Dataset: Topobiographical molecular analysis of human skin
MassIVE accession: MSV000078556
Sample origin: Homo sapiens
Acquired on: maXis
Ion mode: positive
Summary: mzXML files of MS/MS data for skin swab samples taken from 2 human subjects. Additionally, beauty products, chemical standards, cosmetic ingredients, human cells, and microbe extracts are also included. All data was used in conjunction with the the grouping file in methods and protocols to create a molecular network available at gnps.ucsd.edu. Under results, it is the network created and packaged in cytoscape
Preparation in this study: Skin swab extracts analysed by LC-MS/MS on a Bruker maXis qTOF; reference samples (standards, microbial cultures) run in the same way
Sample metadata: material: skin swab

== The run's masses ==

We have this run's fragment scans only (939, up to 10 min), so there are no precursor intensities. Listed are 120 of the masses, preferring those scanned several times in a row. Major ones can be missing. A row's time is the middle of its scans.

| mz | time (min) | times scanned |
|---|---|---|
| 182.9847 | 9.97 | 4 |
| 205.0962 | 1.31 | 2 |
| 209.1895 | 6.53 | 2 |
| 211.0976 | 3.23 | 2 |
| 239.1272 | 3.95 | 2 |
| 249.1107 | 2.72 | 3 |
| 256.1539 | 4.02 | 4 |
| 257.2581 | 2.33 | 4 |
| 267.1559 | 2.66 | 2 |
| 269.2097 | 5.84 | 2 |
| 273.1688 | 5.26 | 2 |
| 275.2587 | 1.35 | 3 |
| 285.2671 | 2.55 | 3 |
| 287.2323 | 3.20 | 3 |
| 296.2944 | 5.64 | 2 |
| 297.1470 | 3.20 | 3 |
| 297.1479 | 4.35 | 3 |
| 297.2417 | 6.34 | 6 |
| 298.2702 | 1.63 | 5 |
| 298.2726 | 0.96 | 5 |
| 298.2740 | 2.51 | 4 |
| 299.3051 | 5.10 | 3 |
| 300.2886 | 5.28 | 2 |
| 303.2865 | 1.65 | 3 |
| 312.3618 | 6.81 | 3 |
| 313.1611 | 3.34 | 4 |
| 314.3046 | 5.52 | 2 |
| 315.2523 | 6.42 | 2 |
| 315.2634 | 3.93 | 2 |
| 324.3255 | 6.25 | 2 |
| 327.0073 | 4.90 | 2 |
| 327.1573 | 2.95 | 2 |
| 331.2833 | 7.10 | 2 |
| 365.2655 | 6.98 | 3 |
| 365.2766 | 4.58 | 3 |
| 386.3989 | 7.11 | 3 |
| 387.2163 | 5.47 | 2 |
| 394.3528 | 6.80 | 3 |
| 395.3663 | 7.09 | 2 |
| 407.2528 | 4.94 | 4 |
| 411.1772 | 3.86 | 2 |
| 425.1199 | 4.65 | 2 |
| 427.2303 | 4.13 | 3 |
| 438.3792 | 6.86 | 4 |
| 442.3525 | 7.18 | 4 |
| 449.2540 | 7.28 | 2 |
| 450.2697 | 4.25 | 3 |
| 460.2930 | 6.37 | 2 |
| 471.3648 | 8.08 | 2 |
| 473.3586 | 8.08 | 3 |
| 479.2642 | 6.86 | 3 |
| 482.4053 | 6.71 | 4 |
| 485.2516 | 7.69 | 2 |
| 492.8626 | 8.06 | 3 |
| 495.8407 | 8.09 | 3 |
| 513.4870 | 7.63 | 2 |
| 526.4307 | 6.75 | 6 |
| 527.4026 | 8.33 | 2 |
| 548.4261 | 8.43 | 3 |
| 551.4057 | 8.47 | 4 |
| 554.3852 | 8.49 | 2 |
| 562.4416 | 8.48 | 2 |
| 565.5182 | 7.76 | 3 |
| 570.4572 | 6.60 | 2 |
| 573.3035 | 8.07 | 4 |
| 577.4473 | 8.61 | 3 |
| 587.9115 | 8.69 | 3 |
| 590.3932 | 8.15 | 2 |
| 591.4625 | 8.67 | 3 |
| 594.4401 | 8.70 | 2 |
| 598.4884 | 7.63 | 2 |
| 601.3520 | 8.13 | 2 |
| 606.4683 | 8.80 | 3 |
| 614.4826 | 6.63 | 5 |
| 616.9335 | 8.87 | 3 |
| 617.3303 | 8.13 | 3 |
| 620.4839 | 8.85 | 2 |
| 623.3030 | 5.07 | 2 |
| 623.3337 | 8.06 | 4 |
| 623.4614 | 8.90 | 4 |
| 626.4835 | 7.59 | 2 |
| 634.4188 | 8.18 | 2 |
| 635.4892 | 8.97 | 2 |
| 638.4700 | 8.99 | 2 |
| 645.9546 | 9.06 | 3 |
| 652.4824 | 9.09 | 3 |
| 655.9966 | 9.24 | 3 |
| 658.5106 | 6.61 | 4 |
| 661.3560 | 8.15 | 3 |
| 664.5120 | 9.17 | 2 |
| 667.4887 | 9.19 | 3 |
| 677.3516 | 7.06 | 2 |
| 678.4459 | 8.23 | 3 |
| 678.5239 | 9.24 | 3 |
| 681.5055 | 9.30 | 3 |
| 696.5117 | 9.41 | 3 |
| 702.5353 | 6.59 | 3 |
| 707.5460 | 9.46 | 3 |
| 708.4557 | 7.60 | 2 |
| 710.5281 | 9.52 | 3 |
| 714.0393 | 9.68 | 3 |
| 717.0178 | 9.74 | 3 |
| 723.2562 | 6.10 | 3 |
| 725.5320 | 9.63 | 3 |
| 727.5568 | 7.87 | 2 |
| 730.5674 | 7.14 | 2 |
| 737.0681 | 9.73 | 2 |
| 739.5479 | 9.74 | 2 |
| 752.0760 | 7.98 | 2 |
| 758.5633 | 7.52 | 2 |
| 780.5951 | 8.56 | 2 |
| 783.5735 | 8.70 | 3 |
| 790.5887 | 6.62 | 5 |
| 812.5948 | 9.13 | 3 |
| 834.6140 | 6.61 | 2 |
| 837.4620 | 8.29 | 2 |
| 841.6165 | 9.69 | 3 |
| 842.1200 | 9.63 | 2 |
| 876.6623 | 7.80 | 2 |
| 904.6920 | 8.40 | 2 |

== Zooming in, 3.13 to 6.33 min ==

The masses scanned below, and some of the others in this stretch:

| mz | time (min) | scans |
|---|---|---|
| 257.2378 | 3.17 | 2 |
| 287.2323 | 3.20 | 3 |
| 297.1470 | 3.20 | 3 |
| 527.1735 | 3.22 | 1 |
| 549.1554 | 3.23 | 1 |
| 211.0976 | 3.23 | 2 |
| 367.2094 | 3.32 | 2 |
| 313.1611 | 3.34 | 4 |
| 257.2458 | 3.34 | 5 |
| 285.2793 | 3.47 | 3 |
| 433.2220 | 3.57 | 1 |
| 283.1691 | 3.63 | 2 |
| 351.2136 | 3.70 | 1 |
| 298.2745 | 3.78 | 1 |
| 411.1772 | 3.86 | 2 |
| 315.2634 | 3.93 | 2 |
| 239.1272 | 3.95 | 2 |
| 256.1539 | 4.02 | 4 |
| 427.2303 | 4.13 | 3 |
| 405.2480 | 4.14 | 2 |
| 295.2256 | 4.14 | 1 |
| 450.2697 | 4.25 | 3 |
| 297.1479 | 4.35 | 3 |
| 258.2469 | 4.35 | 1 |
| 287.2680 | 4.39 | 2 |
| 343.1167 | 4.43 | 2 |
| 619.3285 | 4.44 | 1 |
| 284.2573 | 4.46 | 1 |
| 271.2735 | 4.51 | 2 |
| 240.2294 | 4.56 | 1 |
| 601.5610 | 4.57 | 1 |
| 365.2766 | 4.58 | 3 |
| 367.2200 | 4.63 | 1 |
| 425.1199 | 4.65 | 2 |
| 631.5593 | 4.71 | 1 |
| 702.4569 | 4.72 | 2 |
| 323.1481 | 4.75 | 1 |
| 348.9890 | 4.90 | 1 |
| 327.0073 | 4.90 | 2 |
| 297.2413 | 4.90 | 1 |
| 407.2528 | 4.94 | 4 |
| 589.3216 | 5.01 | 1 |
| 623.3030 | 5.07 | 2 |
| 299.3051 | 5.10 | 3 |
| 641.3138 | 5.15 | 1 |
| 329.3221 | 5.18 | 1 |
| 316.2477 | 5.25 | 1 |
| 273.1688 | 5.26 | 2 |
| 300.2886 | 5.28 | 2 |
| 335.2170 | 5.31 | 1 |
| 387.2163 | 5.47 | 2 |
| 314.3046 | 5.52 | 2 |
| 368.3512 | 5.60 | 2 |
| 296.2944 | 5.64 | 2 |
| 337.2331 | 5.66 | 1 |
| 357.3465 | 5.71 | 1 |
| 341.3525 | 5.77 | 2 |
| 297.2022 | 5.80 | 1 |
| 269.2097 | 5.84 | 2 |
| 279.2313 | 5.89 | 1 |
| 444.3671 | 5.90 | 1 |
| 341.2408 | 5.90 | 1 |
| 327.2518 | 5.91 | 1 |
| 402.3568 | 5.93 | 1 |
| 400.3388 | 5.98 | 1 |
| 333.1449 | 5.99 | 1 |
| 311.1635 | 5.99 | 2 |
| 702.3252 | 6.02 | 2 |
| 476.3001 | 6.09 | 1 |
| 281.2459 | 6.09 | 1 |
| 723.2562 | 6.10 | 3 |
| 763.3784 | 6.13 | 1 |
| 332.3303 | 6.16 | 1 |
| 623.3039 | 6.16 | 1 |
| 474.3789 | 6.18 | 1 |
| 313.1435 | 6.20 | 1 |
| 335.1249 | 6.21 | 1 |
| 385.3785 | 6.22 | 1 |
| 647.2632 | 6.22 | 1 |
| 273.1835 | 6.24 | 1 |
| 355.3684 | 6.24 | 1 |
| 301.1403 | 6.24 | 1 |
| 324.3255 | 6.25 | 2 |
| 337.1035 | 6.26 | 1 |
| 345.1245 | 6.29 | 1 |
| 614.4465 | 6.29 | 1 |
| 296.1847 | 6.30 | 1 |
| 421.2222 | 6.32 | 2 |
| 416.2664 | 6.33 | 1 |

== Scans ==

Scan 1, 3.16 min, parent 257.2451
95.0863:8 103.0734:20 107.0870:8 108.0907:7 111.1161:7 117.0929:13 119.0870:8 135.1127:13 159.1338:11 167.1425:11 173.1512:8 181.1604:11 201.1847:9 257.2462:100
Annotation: Best ion formula, uncertain: C16H33O2+. This scan alone may not settle the call.

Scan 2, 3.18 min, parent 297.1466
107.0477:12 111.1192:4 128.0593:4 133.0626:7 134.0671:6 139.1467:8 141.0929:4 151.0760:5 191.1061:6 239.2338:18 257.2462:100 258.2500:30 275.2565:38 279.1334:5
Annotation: Best ion formula, uncertain: C19H21O3+. This scan alone may not settle the call. Some main peaks are unassigned, so the spectrum may be mixed.

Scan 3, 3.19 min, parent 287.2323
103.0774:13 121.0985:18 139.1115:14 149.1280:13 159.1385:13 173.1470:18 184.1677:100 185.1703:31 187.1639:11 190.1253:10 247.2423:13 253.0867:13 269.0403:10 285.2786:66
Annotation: Best ion formula, uncertain: C15H31N2O3+. This scan alone may not settle the call.

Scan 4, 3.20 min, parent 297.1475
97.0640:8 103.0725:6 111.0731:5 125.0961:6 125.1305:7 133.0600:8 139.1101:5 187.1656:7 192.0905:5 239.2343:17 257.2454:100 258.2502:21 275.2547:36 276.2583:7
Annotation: Best ion formula, uncertain: C19H21O3+. This scan alone may not settle the call. Some main peaks are unassigned, so the spectrum may be mixed.

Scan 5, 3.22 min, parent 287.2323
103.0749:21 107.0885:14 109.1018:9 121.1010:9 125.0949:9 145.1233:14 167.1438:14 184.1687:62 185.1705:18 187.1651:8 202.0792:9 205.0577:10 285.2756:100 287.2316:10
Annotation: Best ion formula, uncertain: C15H31N2O3+. This scan alone may not settle the call.

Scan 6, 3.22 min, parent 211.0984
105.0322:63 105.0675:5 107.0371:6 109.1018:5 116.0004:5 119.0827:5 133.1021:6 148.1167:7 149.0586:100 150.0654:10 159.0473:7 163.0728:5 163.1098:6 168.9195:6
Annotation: Likely 2-(2-Hydroxyethoxy)ethyl benzoate, O=C(OCCOCCO)c1ccccc1 (C11H14O4, [M+H]+). Confidence 0.72. Class: Benzene and substituted derivatives.
Chance of each structure for C11H14O4 [M+H]+: 2-(2-Hydroxyethoxy)ethyl benzoate, O=C(OCCOCCO)c1ccccc1, p=72% | other, p=28%

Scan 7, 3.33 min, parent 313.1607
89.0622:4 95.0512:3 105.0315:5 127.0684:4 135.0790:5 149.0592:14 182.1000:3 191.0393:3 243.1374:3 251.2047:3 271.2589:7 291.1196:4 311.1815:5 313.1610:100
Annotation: Ion formula C14H26NaO6+; adduct and structure open. Another ion of the same compound would help confirm this.

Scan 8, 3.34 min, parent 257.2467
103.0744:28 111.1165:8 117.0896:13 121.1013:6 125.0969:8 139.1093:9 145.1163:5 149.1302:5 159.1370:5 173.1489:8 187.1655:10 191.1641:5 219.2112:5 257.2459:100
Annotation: Best ion formula, uncertain: C16H33O2+. This scan alone may not settle the call. Confidence 0.80.
Chance of each structure for C16H32O2 [M+H]+: Methyl pentadecanoate, CCCCCCCCCCCCCCC(=O)OC, p=18% | Tetradecyl acetate, CCCCCCCCCCCCCCOC(C)=O, p=3% | other, p=79%

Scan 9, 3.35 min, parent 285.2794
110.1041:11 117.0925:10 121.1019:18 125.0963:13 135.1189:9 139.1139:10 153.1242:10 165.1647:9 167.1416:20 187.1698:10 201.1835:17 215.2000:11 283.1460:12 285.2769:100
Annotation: Best ion formula, uncertain: C18H37O2+.

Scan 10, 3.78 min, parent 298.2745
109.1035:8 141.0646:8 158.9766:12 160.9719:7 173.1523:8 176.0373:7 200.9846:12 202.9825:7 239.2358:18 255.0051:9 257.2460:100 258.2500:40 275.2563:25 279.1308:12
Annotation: Best ion formula, uncertain: C18H36NO2+. Confidence 0.85.

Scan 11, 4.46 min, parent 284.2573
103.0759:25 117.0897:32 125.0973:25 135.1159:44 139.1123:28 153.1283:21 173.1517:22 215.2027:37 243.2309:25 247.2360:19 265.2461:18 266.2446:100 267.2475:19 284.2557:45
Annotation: Precursor loses H2O to 266.2446. Best ion formula, uncertain: C17H34NO2+.

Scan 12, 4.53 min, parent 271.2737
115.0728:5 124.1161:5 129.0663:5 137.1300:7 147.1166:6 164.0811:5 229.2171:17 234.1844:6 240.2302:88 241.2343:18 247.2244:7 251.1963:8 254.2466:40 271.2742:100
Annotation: Precursor loses NH3 to 254.2466, CH5N to 240.2302. Best ion formula, uncertain: C16H35N2O+. Confidence 0.55.

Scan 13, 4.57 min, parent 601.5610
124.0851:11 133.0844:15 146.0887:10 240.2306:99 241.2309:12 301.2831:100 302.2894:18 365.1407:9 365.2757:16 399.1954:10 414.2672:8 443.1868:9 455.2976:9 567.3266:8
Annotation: C34H73N4O4+; most likely C17H36N2O2 as [2M+H]+. No structure assigned. Another ion of the same compound would help confirm this. Confidence 0.86.

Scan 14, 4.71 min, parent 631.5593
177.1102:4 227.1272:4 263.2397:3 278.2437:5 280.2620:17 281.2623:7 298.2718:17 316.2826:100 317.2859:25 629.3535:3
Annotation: Best ion formula, uncertain: C36H75N2O6+. Confidence 0.61.

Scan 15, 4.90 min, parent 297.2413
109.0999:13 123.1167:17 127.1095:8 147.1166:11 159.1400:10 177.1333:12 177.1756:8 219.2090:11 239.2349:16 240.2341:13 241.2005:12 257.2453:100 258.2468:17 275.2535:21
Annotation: Best ion formula, uncertain: C18H33O3+. Confidence 0.66.

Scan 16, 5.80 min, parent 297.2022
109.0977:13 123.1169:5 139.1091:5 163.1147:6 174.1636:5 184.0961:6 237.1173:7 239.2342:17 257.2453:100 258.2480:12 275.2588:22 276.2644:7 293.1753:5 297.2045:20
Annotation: Best ion formula, uncertain: C15H30NaO4+. Another ion of the same compound would help confirm this. Some main peaks are unassigned, so the spectrum may be mixed.

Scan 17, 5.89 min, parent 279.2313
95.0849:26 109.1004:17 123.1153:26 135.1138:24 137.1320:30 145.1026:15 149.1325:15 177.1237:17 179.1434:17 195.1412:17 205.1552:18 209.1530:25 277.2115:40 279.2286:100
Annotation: Ion formula C18H31O2+; adduct and structure open. Confidence 0.95.

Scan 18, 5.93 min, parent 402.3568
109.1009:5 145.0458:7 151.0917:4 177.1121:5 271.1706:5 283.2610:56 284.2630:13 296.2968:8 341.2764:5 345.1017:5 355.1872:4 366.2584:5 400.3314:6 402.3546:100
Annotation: Tentatively 2-hexadecanoyloxyethyl-bis(2-hydroxyethyl)-methylazanium, CCCCCCCCCCCCCCCC(=O)OCC[N+](C)(CCO)CCO or a related isomer (C23H48NO4, [M]+). This scan alone may not settle the call. Confidence 0.64.

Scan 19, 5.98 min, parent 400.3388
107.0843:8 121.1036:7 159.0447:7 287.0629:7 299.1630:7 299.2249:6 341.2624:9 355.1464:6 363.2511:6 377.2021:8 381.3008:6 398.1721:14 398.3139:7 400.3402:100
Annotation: Precursor loses C3H9N to 341.2624. Best ion formula, uncertain: C23H46NO4+. This scan alone may not settle the call.

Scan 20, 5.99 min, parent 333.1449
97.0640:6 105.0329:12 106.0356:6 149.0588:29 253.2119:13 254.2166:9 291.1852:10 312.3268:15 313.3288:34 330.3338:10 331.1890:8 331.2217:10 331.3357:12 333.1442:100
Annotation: Ion formula C20H22NaO3+; adduct and structure open. Another ion of the same compound would help confirm this.

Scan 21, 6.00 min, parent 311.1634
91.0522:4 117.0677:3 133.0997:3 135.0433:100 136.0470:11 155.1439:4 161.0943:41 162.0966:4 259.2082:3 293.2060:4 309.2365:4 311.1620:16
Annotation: [M+H]+ of C20H22O3; best candidate, uncertain: Avobenzone, COc1ccc(C(=O)CC(=O)c2ccc(C(C)(C)C)cc2)cc1. Confidence 0.60. Class: Linear 1,3-diarylpropanoids.
Chance of each structure for C20H22O3 [M+H]+: Avobenzone, COc1ccc(C(=O)CC(=O)c2ccc(C(C)(C)C)cc2)cc1, p=60% | other, p=40%

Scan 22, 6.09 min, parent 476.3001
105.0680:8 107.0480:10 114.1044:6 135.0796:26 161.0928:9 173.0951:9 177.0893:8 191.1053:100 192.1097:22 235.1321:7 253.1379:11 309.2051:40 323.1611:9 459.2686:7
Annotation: [M+NH4]+ of C27H38O6; best candidate, uncertain: CCCCOCCOCC(O)COc1ccc(C(C)(C)c2ccc(OCC3CO3)cc2)cc1. Confidence 0.51.
Chance of each structure for C27H38O6 [M+NH4]+: CCCCOCCOCC(O)COc1ccc(C(C)(C)c2ccc(OCC3CO3)cc2)cc1, p=51% | other, p=49%

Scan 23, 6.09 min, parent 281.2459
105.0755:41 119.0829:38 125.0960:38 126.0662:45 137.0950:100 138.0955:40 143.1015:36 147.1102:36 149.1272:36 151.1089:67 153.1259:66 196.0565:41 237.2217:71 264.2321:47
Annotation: Best ion formula, uncertain: C18H33O2+. This scan alone may not settle the call.

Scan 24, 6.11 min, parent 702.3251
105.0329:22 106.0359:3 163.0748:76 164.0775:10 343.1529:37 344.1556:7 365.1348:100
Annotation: [2M+NH4]+ of C20H22O5; best candidate, uncertain: Di(propylene glycol) dibenzoate, CC(COCC(C)OC(=O)c1ccccc1)OC(=O)c1ccccc1. Another ion of the same compound would help confirm this. Confidence 0.52.

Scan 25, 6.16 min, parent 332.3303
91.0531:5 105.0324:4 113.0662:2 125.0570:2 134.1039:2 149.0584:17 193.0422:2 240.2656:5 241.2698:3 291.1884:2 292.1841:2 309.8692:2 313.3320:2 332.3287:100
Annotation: Best ion formula, uncertain: C23H42N+.

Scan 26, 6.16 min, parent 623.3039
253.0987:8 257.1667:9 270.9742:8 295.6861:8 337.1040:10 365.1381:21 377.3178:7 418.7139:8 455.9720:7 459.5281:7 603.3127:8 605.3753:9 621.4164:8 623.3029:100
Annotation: Ion formula C30H48NaO12+; adduct and structure open. Another ion of the same compound would help confirm this.

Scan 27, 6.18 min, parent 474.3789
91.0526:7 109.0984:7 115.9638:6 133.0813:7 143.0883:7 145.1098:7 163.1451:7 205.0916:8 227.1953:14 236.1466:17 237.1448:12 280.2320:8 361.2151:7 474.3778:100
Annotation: Best ion formula, uncertain: C26H52NO6+. This scan alone may not settle the call.

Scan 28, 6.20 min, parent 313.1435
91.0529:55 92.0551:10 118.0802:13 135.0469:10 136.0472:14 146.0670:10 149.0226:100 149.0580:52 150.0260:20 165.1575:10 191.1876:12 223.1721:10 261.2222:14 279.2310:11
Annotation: Tentatively Benzyl butyl phthalate, CCCCOC(=O)c1ccccc1C(=O)OCc1ccccc1 or a related isomer (C19H20O4, [M+H]+). Confidence 0.56.

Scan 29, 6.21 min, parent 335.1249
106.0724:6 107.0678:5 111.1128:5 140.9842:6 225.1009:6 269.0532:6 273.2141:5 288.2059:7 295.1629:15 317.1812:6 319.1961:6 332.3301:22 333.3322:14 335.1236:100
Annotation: Elutes with scan 28, and the two masses fit one molecule, C19H20O4, as [M+H]+ there and [M+Na]+ here. That would make the ion C19H20NaO4+.

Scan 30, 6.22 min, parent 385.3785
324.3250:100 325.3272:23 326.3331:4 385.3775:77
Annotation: C23H49N2O2+; most likely C23H48N2O2 as [M+H]+. No structure assigned. Confidence 0.71.
Chance of each structure for C23H48N2O2 [M+H]+: N,N-dimethyl-3-(octadecanoylamino)propan-1-amine oxide, CCCCCCCCCCCCCCCCCC(=O)NCCC[N+](C)(C)[O-], p=49% | other, p=51%

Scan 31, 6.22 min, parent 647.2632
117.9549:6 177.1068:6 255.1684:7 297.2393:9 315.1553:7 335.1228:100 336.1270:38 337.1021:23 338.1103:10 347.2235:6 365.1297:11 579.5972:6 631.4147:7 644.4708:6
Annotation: Elutes with scan 28, and the two masses fit one molecule, C19H20O4, as [M+H]+ there and [2M+Na]+ here. The ion is then C38H40NaO8+.

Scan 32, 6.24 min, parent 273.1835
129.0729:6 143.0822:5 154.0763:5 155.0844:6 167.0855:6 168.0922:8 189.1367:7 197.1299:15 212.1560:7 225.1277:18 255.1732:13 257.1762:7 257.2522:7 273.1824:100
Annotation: Precursor loses H2O to 255.1732. [M+H]+ of C18H24O2; best candidate, uncertain: Galaxolidone, CC1COC(=O)c2cc3c(cc21)C(C)(C)C(C)C3(C)C. Confidence 0.63.
Chance of each structure for C18H24O2 [M+H]+: Galaxolidone, CC1COC(=O)c2cc3c(cc21)C(C)(C)C(C)C3(C)C, p=63% | other, p=37%

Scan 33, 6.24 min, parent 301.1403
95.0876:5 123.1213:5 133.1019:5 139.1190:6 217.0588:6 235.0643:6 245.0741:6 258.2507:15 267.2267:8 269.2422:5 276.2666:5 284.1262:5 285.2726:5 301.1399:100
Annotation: Best ion formula, uncertain: C16H22NaO4+. This scan alone may not settle the call.

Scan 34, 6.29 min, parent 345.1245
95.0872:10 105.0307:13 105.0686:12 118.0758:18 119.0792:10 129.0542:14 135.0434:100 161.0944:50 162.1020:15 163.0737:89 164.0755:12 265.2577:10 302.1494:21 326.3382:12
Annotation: Best ion formula, uncertain: C20H22ClO3+. Confidence 0.59.
Chance of each structure for C20H21ClO3 [M+H]+: COc1ccc(C(=O)C(Cl)C(=O)c2ccc(C(C)(C)C)cc2)cc1, p=38% | other, p=62%

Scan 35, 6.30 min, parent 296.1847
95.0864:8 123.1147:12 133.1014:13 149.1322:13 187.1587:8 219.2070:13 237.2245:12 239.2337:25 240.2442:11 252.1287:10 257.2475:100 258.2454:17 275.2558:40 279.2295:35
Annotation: Best ion formula, uncertain: C16H26NO4+. This scan alone may not settle the call. Some main peaks are unassigned, so the spectrum may be mixed.

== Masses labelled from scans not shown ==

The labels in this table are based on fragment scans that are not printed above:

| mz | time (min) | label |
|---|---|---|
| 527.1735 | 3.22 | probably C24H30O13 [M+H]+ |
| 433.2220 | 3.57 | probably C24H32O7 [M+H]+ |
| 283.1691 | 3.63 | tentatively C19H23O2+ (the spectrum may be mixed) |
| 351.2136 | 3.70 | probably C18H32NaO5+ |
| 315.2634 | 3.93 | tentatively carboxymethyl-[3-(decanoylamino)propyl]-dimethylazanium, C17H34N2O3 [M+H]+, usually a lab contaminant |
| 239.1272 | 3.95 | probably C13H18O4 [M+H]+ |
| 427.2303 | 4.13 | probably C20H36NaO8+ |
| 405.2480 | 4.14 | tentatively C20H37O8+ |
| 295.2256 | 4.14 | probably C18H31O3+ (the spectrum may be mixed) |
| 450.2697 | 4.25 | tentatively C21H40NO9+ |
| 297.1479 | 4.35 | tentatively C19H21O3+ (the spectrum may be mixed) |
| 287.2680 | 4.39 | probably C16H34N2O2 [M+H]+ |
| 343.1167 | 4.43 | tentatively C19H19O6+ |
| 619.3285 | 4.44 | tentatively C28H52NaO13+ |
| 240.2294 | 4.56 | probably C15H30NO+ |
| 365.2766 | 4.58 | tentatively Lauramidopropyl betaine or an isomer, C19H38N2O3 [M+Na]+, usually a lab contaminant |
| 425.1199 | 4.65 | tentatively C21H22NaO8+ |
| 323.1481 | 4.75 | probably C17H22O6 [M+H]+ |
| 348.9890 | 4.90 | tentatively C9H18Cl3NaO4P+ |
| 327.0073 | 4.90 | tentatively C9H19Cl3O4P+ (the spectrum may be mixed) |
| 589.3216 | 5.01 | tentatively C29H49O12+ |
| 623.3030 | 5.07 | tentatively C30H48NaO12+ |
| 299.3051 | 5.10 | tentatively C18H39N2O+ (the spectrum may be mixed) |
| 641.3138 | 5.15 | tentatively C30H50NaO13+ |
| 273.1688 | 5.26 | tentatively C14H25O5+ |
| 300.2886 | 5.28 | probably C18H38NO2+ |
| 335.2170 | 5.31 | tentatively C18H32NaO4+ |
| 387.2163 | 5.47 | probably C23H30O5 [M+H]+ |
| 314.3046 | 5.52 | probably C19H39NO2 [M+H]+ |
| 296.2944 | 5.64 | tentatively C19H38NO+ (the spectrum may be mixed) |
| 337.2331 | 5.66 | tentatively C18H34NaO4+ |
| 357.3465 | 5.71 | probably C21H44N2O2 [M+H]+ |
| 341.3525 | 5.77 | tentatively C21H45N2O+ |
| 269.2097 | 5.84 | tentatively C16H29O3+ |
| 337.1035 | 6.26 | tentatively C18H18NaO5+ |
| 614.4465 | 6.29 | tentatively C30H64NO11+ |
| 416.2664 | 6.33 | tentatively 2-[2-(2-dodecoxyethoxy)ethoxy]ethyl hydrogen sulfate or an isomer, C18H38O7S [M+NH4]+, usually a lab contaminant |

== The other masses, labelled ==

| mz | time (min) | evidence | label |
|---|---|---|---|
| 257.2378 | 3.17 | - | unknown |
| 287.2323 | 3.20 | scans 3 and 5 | tentatively C15H31N2O3+ |
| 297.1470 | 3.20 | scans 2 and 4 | tentatively C19H21O3+ (the spectrum may be mixed) |
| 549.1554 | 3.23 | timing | probably [M+Na]+ of the molecule that gives 527.1735 (C24H30O13) |
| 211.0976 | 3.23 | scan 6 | likely 2-(2-Hydroxyethoxy)ethyl benzoate, C11H14O4 [M+H]+, usually a lab contaminant |
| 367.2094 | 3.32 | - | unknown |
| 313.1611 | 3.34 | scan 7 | probably C14H26NaO6+ |
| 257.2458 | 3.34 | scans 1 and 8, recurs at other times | tentatively C16H33O2+ (perhaps background, or a peak's tail) |
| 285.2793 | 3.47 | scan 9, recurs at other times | tentatively C18H37O2+ (perhaps background, or a peak's tail) |
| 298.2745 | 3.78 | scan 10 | tentatively C18H36NO2+ |
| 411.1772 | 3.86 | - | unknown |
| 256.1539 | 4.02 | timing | probably [M+NH4]+ of the molecule that gives 239.1272 (C13H18O4) |
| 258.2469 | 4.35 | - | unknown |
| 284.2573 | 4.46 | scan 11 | tentatively C17H34NO2+ |
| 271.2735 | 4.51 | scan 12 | tentatively C16H35N2O+ |
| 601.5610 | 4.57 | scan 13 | probably C17H36N2O2 [2M+H]+ |
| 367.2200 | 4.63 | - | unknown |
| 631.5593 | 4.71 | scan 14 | tentatively C36H75N2O6+ |
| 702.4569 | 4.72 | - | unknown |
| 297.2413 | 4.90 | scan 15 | tentatively C18H33O3+ |
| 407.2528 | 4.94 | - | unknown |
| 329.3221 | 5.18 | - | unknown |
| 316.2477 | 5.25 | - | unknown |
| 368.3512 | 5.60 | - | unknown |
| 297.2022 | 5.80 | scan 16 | tentatively C15H30NaO4+ (the spectrum may be mixed) |
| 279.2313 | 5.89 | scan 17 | C18H31O2+ |
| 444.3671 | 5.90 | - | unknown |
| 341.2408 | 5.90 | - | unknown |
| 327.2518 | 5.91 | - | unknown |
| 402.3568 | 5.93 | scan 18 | tentatively 2-hexadecanoyloxyethyl-bis(2-hydroxyethyl)-methylazanium or an isomer, C23H48NO4 [M]+, usually a lab contaminant |
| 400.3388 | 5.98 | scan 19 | tentatively C23H46NO4+ |
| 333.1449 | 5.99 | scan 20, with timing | probably [M+Na]+ of the molecule that gives 311.1635 (tentatively Avobenzone) |
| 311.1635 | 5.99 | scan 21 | tentatively Avobenzone, C20H22O3 [M+H]+ |
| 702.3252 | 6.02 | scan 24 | tentatively Di(propylene glycol) dibenzoate, C20H22O5 [2M+NH4]+, usually a lab contaminant |
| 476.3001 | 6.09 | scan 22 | tentatively CCCCOCCOCC(O)COc1ccc(C(C)(C)c2ccc(OCC3CO3)cc2)cc1, C27H38O6 [M+NH4]+, usually a lab contaminant |
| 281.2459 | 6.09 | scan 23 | tentatively C18H33O2+ |
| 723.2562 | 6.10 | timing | probably [2M+K]+ of the molecule that gives 702.3252 (tentatively Di(propylene glycol) dibenzoate), usually a lab contaminant |
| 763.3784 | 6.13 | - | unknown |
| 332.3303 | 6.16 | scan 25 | tentatively C23H42N+ |
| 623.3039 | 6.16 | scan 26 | probably C30H48NaO12+ |
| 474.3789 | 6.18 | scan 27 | tentatively C26H52NO6+ |
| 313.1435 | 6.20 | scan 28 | tentatively Benzyl butyl phthalate or an isomer, C19H20O4 [M+H]+, usually a lab contaminant |
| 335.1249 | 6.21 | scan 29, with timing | probably [M+Na]+ of the molecule that gives 313.1435 (tentatively Benzyl butyl phthalate or an isomer), usually a lab contaminant |
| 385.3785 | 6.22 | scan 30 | probably C23H48N2O2 [M+H]+ |
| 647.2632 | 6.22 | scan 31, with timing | probably [2M+Na]+ of the molecule that gives 313.1435 (tentatively Benzyl butyl phthalate or an isomer), usually a lab contaminant |
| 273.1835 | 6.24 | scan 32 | tentatively Galaxolidone, C18H24O2 [M+H]+, usually a lab contaminant |
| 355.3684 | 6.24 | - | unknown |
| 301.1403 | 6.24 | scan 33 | tentatively C16H22NaO4+ |
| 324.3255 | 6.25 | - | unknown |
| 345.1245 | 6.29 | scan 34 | tentatively C20H22ClO3+ |
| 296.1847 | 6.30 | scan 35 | tentatively C16H26NO4+ (the spectrum may be mixed) |
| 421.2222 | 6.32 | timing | probably [M+Na]+ of the molecule that gives 416.2664 (C18H38O7S), usually a lab contaminant |

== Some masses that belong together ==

- At 3.22 min, 2 masses probably come from one molecule, C24H30O13: 527.1735 [M+H]+ and 549.1554 [M+Na]+.
- At 3.95 min, 2 masses probably come from one molecule, C13H18O4: 239.1272 [M+H]+ and 256.1539 [M+NH4]+.
- At 5.99 min, 2 masses probably come from one molecule, tentatively Avobenzone (C20H22O3): 311.1635 [M+H]+ and 333.1449 [M+Na]+.
- At 6.02 min, 2 masses probably come from one molecule, tentatively Di(propylene glycol) dibenzoate (C20H22O5), usually a lab contaminant: 702.3252 [2M+NH4]+ and 723.2562 [2M+K]+.
- At 6.20 min, 3 masses probably come from one molecule, tentatively Benzyl butyl phthalate or an isomer (C19H20O4), usually a lab contaminant: 313.1435 [M+H]+, 335.1249 [M+Na]+ and 647.2632 [2M+Na]+.
- At 6.33 min, 2 masses probably come from one molecule, tentatively 2-[2-(2-dodecoxyethoxy)ethoxy]ethyl hydrogen sulfate or an isomer (C18H38O7S), usually a lab contaminant: 416.2664 [M+NH4]+ and 421.2222 [M+Na]+.